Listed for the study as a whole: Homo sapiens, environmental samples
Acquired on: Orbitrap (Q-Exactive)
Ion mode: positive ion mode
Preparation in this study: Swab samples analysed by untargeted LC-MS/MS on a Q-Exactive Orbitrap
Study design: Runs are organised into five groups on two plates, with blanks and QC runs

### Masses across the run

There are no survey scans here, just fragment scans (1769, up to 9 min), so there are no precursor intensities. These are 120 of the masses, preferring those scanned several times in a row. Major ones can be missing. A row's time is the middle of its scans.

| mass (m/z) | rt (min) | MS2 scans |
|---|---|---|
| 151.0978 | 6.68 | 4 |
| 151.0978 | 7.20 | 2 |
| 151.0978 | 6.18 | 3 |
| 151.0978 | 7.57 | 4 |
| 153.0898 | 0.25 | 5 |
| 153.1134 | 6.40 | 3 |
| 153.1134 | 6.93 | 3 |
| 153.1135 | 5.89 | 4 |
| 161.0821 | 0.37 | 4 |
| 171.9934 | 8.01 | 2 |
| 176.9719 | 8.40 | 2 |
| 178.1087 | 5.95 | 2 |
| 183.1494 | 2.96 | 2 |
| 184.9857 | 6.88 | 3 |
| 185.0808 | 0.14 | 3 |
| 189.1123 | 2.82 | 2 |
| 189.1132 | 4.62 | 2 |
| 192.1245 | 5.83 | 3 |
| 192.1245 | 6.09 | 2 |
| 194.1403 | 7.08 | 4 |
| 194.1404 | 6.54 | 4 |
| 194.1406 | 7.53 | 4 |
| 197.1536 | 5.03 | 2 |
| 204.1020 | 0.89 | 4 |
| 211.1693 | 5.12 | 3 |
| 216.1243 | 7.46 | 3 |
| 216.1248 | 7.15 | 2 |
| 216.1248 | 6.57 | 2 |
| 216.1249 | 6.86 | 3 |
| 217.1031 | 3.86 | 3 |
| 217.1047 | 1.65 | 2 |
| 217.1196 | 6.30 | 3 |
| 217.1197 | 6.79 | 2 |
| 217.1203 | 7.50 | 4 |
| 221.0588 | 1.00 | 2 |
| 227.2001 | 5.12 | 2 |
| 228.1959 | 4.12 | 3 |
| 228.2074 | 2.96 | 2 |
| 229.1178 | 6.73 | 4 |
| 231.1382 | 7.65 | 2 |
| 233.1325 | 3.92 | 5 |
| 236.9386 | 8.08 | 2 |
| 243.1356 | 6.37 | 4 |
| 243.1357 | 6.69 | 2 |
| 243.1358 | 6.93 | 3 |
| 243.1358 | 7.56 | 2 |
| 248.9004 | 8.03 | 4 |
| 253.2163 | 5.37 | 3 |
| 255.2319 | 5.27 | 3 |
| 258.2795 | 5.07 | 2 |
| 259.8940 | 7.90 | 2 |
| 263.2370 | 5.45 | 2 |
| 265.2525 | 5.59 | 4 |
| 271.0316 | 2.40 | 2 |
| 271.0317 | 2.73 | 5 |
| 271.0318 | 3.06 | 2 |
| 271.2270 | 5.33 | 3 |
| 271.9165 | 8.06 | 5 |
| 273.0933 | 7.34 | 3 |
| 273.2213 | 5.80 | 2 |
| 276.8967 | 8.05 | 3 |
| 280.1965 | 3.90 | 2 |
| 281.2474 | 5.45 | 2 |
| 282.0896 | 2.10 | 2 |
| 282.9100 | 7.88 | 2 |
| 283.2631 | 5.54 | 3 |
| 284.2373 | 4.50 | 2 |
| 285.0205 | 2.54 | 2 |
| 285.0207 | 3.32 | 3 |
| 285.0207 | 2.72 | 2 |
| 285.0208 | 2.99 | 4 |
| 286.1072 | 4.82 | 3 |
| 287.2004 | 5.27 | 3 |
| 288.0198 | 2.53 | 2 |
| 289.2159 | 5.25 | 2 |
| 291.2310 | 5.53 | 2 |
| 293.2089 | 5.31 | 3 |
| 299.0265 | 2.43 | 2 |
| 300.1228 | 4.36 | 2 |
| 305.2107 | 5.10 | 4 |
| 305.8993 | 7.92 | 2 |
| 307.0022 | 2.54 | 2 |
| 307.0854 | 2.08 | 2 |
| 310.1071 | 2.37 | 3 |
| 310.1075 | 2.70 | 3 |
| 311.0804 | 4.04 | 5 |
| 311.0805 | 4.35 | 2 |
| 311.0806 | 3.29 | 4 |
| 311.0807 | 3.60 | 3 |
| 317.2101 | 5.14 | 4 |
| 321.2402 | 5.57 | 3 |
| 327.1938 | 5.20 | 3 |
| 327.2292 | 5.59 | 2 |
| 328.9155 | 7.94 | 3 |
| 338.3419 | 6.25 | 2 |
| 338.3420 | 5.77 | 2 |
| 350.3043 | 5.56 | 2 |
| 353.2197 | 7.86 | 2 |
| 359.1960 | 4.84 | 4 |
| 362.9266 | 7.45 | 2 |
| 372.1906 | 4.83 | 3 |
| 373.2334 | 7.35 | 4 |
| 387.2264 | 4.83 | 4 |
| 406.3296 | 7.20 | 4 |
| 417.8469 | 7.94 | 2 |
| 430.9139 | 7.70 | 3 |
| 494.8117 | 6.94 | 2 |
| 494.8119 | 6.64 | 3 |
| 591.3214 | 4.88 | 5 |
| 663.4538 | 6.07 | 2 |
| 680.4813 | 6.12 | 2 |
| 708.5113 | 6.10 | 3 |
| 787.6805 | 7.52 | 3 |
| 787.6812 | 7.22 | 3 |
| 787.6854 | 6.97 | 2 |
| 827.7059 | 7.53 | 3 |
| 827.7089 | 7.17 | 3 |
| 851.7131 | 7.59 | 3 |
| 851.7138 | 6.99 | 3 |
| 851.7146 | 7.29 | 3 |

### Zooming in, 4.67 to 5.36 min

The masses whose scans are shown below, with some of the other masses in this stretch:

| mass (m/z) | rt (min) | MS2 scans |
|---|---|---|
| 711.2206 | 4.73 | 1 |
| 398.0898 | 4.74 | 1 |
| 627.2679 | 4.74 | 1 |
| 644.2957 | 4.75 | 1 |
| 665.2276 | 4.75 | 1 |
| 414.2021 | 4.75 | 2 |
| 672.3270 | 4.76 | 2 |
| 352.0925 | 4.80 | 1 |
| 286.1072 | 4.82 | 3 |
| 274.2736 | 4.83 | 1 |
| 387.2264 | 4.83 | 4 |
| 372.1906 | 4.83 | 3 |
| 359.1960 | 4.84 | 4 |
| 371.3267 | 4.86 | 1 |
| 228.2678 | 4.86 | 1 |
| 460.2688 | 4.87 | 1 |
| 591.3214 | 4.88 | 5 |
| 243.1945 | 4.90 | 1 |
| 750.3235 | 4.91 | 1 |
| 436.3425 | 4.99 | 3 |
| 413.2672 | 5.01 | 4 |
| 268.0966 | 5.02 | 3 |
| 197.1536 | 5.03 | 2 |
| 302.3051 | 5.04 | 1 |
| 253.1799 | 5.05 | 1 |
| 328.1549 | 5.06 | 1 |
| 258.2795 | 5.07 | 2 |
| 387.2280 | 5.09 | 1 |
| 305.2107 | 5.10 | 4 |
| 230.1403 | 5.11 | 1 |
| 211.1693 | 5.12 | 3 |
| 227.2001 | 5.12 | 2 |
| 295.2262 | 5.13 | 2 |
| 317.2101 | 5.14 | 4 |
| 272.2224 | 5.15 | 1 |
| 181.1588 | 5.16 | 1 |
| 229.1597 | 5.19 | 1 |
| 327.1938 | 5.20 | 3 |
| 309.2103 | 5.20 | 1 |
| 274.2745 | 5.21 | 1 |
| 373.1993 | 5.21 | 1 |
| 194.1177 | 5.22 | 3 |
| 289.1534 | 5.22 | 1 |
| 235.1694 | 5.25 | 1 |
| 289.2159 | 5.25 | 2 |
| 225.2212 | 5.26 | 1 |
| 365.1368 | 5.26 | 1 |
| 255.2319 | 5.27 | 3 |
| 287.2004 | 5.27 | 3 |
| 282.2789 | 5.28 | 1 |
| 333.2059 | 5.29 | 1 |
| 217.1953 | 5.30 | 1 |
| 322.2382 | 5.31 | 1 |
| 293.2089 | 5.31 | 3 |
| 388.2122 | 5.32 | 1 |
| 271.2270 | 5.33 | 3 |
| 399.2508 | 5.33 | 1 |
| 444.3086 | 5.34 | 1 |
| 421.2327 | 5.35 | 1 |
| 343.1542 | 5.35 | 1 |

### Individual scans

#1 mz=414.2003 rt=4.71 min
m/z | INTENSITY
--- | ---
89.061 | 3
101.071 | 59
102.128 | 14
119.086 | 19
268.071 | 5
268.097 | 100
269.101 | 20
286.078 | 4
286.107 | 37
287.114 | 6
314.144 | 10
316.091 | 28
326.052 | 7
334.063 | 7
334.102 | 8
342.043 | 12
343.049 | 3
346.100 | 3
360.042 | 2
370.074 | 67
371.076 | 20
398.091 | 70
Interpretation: Small ions: 119.086 C9H11+, 102.128 C6H16N+, 101.071 C4H9N2O+.

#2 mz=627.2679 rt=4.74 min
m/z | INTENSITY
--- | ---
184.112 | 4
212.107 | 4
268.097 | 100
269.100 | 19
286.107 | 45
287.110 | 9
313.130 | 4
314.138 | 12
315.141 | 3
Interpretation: Composition C36H39N2O8+; not identified further. Class: Coumarins and derivatives.
Peaks: 184.112 C13H14N+ | 268.097 C16H14NO3+ | 286.107 C16H16NO4+ | 314.138 C15H22O7+•

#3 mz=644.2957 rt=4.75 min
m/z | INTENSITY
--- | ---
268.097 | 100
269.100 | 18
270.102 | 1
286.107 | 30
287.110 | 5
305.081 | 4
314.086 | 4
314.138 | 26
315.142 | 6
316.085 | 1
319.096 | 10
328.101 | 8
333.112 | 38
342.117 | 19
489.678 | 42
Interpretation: Likely Coumarin 314, CCOC(=O)c1cc2cc3c4c(c2oc1=O)CCCN4CCC3 (C18H19NO4, [2M+NH4]+). Class: Coumarins and derivatives. Another ion of the same compound would help confirm this.
Peaks: 268.097 C16H14NO3+ (piece *C(=O)c1cc2cc3c4c(c2oc1=O)CCCN4CCC3) | 286.107 C16H16NO4+ (piece *OC(=O)c1cc2cc3c4c(c2oc1=O)CCCN4CCC3) | 314.138 C18H20NO4+ | 342.117 C25H14N2+•

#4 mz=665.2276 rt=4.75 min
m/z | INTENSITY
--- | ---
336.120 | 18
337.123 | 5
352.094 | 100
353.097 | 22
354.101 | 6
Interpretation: Comes out with scan 3, and together they fit one molecule, C18H19NO4, as [2M+NH4]+ there and [2M+K]+ here. Going by this scan only: The ion is best explained as C22H42N4O17P+.
Peaks: 352.094 C18H14N3O5+

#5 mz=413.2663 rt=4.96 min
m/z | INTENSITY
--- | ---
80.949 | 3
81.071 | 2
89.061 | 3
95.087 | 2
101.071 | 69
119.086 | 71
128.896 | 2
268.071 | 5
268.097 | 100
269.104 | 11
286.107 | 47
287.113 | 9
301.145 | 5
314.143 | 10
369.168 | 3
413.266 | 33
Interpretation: Composition C24H38NaO4+; not identified further. This scan alone may not settle the call. Some main peaks are unassigned, so the spectrum may be mixed.

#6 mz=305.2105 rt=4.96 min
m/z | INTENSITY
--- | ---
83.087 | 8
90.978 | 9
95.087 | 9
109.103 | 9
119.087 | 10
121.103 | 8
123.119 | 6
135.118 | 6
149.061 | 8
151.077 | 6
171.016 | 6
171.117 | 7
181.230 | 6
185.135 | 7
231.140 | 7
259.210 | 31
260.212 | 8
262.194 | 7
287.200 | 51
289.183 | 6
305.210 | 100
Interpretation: Neutral losses: H2O to 287.200. Small ions: 171.117 C13H15+.

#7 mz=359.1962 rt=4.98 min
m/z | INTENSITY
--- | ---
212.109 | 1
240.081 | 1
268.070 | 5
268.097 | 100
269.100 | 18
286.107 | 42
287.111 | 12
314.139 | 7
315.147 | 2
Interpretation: Tentative composition C20H27N2O4+. Some main peaks are unassigned, so the spectrum may be mixed.

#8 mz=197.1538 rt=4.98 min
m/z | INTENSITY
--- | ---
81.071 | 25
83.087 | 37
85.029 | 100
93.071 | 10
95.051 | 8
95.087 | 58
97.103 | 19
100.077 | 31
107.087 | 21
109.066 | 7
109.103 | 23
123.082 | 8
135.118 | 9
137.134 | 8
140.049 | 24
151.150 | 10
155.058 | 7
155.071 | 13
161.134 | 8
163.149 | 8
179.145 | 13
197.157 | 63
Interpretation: Neutral losses: H2O to 179.145. Small ions: 163.149 C12H19+, 85.029 C4H5O2+.

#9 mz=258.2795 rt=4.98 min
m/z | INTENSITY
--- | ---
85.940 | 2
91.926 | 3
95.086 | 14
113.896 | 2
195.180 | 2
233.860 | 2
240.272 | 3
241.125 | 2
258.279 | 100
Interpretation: Tentative composition C16H36NO+. This scan alone may not settle the call.

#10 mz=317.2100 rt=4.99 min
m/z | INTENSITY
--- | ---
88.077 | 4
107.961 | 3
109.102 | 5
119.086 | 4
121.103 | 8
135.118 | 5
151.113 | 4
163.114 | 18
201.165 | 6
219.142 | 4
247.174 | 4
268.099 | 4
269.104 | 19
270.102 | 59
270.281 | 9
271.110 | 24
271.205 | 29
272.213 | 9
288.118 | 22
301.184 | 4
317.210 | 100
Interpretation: Composition C20H29O3+; not identified further. This scan alone may not settle the call.

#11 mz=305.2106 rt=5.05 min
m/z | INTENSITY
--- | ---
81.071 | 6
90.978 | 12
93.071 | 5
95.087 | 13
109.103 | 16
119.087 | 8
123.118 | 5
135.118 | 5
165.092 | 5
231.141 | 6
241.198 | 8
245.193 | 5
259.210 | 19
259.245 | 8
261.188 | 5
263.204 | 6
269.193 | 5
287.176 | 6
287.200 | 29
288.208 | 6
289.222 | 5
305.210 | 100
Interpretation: Likely formula C19H28O3 ([M+H]+, ion C19H29O3+).

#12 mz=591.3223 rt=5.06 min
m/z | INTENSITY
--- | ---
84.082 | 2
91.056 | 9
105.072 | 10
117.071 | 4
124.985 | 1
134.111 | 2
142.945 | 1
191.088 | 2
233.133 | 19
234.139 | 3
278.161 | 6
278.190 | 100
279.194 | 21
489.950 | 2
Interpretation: Tentative composition C38H43N2O4+. This scan alone may not settle the call.
Peaks: 117.071 C9H9+ | 233.133 C18H17+ | 278.190 C20H24N+

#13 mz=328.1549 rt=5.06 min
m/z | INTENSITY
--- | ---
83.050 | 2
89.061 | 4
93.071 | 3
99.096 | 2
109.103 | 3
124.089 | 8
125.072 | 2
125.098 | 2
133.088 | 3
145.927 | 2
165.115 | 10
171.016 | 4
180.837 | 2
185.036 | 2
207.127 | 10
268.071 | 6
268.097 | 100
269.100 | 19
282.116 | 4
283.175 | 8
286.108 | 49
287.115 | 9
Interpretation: Likely formula C19H21NO4 ([M+H]+, ion C19H22NO4+).
Candidates for C19H21NO4 [M+H]+, with the chance of each: CC(C)OC(=O)c1cc2cc3c4c(c2oc1=O)CCCN4CCC3 (0.46) | CCCOC(=O)c1cc2cc3c4c(c2oc1=O)CCCN4CCC3 (in silico) (0.03) | other (0.51)
Peaks: 165.115 C10H15NO+• | 268.097 C16H14NO3+ (C3H8O lost) | 286.108 C16H16NO4+ (C3H6 lost)

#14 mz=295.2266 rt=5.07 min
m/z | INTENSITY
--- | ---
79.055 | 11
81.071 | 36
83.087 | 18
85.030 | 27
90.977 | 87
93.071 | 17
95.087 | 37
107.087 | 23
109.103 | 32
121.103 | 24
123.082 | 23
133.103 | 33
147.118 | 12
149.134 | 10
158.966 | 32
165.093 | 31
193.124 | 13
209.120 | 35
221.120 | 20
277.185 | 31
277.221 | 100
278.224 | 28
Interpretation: Composition C18H31O3+; not identified further.

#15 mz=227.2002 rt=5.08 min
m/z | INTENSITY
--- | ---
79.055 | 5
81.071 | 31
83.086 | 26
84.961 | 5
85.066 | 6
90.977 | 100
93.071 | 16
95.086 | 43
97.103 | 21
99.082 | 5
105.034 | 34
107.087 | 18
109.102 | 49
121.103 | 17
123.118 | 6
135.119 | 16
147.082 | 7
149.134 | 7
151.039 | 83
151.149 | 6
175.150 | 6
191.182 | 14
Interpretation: Composition C14H27O2+; not identified further. This scan alone may not settle the call.

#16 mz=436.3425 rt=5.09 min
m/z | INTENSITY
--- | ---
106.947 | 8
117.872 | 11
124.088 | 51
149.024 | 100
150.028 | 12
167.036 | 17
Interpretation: Composition C26H46NO4+; not identified further. Class: Benzene and substituted derivatives. This scan alone may not settle the call.
Candidates for C26H42O4 [M+NH4]+, with the chance of each: Dinonyl phthalate, CCCCCCCCCOC(=O)c1ccccc1C(=O)OCCCCCCCCC (0.23) | 2-octadecoxycarbonylbenzoic acid, CCCCCCCCCCCCCCCCCCOC(=O)c1ccccc1C(=O)O (0.06) | Octyl decyl phthalate, CCCCCCCCCCOC(=O)c1ccccc1C(=O)OCCCCCCCC (0.05) | bis(2-ethylheptyl) benzene-1,2-dicarboxylate, CCCCCC(CC)COC(=O)c1ccccc1C(=O)OCC(CC)CCCCC (0.04) | 2-octadecan-5-yloxycarbonylbenzoic acid, CCCCCCCCCCCCCC(CCCC)OC(=O)c1ccccc1C(=O)O (0.03) | other (0.59)
Peaks: 149.024 C8H5O3+

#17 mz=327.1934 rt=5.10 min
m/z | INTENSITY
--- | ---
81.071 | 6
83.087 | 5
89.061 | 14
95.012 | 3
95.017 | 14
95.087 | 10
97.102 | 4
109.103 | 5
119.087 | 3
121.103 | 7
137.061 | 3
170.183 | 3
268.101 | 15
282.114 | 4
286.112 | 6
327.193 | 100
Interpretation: Small ions: 137.061 C8H9O2+, 97.102 C7H13+.

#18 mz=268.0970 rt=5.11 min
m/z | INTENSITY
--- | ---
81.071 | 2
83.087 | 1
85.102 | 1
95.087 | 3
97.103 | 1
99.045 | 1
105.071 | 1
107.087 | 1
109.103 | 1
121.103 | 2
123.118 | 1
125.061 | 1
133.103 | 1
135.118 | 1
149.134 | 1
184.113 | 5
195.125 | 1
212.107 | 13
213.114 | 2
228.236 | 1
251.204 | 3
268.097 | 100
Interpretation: Tentative composition C16H14NO3+. This scan alone may not settle the call.
Peaks: 99.045 C5H7O2+ | 125.061 C7H9O2+ | 184.113 C13H14N+ (C3O3 lost) | 212.107 C14H14NO+ (C2O2 lost) | 268.097 C16H14NO3+ (precursor)

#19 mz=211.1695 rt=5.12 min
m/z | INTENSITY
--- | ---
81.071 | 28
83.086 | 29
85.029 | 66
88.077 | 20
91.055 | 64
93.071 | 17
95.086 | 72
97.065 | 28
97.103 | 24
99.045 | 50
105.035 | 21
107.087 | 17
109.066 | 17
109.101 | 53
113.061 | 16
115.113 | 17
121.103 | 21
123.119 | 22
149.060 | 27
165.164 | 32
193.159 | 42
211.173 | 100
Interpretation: Neutral losses: H2O to 193.159, CH2O2 to 165.164. Small ions: 165.164 C12H21+, 109.101 C8H13+, 99.045 C5H7O2+, 97.065 C6H9O+, 95.086 C7H11+, 85.029 C4H5O2+, 83.086 C6H11+, 81.071 C6H9+.

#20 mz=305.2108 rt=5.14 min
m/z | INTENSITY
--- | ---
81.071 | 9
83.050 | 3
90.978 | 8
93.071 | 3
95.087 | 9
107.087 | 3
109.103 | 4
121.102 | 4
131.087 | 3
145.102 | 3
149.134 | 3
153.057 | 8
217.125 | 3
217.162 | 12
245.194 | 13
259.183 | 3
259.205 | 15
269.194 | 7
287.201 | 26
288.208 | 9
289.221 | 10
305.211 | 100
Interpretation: Composition C19H29O3+; not identified further.

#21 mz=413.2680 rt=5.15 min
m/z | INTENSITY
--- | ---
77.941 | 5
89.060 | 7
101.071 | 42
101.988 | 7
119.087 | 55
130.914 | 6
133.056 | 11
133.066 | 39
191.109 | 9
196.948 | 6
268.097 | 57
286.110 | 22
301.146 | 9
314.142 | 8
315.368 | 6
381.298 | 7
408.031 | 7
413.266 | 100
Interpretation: Tentative composition C24H38NaO4+. This scan alone may not settle the call. Some main peaks are unassigned, so the spectrum may be mixed.

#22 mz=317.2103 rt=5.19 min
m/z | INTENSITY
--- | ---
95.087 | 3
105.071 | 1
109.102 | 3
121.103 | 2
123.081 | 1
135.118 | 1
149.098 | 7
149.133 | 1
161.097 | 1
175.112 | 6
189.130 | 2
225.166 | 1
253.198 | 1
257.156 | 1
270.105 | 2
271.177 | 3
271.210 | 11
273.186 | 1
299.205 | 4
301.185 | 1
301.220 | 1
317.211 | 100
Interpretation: Composition C20H29O3+; not identified further. This scan alone may not settle the call.

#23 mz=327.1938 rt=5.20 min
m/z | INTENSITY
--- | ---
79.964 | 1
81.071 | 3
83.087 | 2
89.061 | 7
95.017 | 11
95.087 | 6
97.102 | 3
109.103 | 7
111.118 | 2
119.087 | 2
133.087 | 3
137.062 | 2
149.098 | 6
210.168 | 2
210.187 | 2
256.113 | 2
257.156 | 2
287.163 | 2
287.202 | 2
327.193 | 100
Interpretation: Small ions: 119.087 C9H11+, 97.102 C7H13+, 83.087 C6H11+, 81.071 C6H9+.

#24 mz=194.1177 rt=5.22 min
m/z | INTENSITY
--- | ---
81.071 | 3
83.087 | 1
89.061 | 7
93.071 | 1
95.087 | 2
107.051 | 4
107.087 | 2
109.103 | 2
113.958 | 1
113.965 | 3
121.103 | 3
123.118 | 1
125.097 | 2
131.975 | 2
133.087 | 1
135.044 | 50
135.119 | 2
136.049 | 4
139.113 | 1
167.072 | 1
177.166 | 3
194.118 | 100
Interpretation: Composition C11H16NO2+; not identified further. This scan alone may not settle the call.
Peaks: 135.044 C8H7O2+ (C3H9N lost) | 194.118 C11H16NO2+ (precursor)

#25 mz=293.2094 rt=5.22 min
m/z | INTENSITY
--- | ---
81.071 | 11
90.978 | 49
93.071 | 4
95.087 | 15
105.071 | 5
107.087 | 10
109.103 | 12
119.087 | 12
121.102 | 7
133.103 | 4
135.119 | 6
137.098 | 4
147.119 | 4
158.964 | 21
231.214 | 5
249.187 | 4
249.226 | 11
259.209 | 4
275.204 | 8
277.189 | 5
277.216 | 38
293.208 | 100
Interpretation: Unassigned.

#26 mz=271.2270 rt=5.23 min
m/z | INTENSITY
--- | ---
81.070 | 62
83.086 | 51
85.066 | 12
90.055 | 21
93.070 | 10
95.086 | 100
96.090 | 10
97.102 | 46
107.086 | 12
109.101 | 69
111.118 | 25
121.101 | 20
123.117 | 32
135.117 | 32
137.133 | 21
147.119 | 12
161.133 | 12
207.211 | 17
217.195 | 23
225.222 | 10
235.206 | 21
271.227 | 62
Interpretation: Likely formula C16H30O3 ([M+H]+, ion C16H31O3+).
Peaks: 81.070 C6H9+ | 83.086 C6H11+ | 93.070 C7H9+ | 95.086 C7H11+ | 97.102 C7H13+ | 107.086 C8H11+ | 109.101 C8H13+ | 121.101 C9H13+ | 123.117 C9H15+ | 135.117 C10H15+ | 137.133 C10H17+ | 207.211 C15H27+ (CH2O2 + H2O lost) | 217.195 C16H25+ (3 H2O lost) | 225.222 C15H29O+ (CH2O2 lost) | 235.206 C16H27O+ (2 H2O lost) | 271.227 C16H31O3+ (precursor)

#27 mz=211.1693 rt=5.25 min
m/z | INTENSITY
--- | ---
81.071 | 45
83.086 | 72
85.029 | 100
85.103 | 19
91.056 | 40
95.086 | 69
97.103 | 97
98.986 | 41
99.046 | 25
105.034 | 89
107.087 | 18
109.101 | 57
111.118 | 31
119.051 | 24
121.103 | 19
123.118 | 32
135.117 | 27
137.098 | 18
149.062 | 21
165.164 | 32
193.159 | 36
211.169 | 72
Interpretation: Likely formula C13H22O2 ([M+H]+, ion C13H23O2+).

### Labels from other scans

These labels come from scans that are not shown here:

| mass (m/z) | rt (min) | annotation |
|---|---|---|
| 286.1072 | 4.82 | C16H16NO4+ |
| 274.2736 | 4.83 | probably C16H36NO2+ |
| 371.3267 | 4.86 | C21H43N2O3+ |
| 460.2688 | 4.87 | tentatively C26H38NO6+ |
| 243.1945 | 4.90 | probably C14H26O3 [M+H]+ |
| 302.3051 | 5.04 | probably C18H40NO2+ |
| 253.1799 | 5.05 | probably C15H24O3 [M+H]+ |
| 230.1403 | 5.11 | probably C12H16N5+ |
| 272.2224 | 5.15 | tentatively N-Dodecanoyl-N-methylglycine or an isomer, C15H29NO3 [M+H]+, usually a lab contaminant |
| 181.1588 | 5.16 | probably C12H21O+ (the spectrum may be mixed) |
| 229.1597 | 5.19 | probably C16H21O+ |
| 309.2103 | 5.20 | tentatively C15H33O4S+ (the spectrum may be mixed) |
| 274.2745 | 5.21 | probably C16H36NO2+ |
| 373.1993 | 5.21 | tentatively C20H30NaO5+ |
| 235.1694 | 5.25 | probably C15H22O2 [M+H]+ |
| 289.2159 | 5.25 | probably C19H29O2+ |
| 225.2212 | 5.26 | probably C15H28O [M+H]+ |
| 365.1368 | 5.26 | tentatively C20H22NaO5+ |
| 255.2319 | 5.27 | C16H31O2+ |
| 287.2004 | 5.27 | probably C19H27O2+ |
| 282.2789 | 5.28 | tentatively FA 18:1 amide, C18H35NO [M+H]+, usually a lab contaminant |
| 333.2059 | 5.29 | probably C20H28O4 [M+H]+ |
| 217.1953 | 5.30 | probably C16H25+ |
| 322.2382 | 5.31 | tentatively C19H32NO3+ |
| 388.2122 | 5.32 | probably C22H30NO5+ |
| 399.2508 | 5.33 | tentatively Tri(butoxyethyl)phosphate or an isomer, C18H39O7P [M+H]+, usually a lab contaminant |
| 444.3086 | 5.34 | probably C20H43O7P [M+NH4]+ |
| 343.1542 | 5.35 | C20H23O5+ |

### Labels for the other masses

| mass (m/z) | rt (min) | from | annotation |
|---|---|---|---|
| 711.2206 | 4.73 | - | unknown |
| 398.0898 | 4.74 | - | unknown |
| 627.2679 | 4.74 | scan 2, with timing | probably [2M+H]+ of the molecule that gives 644.2957 (likely Coumarin 314), usually a lab contaminant |
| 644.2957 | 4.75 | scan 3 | likely Coumarin 314, C18H19NO4 [2M+NH4]+, usually a lab contaminant |
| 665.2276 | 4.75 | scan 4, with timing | C22H42N4O17P+, though it may just be [2M+K]+ of the molecule that gives 644.2957 (likely Coumarin 314), usually a lab contaminant |
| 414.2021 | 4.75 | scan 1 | unknown |
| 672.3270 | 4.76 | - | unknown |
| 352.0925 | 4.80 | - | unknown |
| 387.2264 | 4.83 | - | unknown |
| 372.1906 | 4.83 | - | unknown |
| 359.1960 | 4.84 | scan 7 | tentatively C20H27N2O4+ (the spectrum may be mixed) |
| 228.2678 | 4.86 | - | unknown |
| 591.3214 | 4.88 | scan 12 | tentatively C38H43N2O4+ |
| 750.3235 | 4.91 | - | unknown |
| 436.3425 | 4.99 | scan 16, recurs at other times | probably C26H46NO4+ (perhaps background, or a peak's tail) |
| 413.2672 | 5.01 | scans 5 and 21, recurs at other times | probably C24H38NaO4+ (the spectrum may be mixed) (perhaps background, or a peak's tail) |
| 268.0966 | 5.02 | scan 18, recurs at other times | tentatively C16H14NO3+ (perhaps background, or a peak's tail) |
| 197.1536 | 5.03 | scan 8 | unknown |
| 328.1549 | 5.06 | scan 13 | probably C19H21NO4 [M+H]+ |
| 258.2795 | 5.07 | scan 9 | tentatively C16H36NO+ |
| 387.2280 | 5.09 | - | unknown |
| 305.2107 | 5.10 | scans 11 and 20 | probably C19H28O3 [M+H]+ |
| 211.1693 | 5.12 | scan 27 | probably C13H22O2 [M+H]+ |
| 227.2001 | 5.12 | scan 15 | probably C14H27O2+ |
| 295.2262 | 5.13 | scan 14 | probably C18H31O3+ |
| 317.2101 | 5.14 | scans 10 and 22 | probably C20H29O3+ |
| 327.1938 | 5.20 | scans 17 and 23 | unknown |
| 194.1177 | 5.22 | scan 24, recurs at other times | probably C11H16NO2+ (perhaps background, or a peak's tail) |
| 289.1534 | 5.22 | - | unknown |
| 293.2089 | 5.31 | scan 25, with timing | probably [M+Na]+ of the molecule that gives 271.2270 (C16H30O3) |
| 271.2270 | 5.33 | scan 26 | probably C16H30O3 [M+H]+ |
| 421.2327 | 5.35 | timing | probably [M+Na]+ of the molecule that gives 399.2508 (tentatively Tri(butoxyethyl)phosphate or an isomer), usually a lab contaminant |

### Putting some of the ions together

- At 4.75 min, 2 masses probably come from one molecule, likely Coumarin 314 (C18H19NO4), usually a lab contaminant: 644.2957 [2M+NH4]+ and 627.2679 [2M+H]+.
- At 5.33 min, 2 masses probably come from one molecule, C16H30O3: 271.2270 [M+H]+ and 293.2089 [M+Na]+.
- At 5.33 min, 2 masses probably come from one molecule, tentatively Tri(butoxyethyl)phosphate or an isomer (C18H39O7P), usually a lab contaminant: 399.2508 [M+H]+ and 421.2327 [M+Na]+.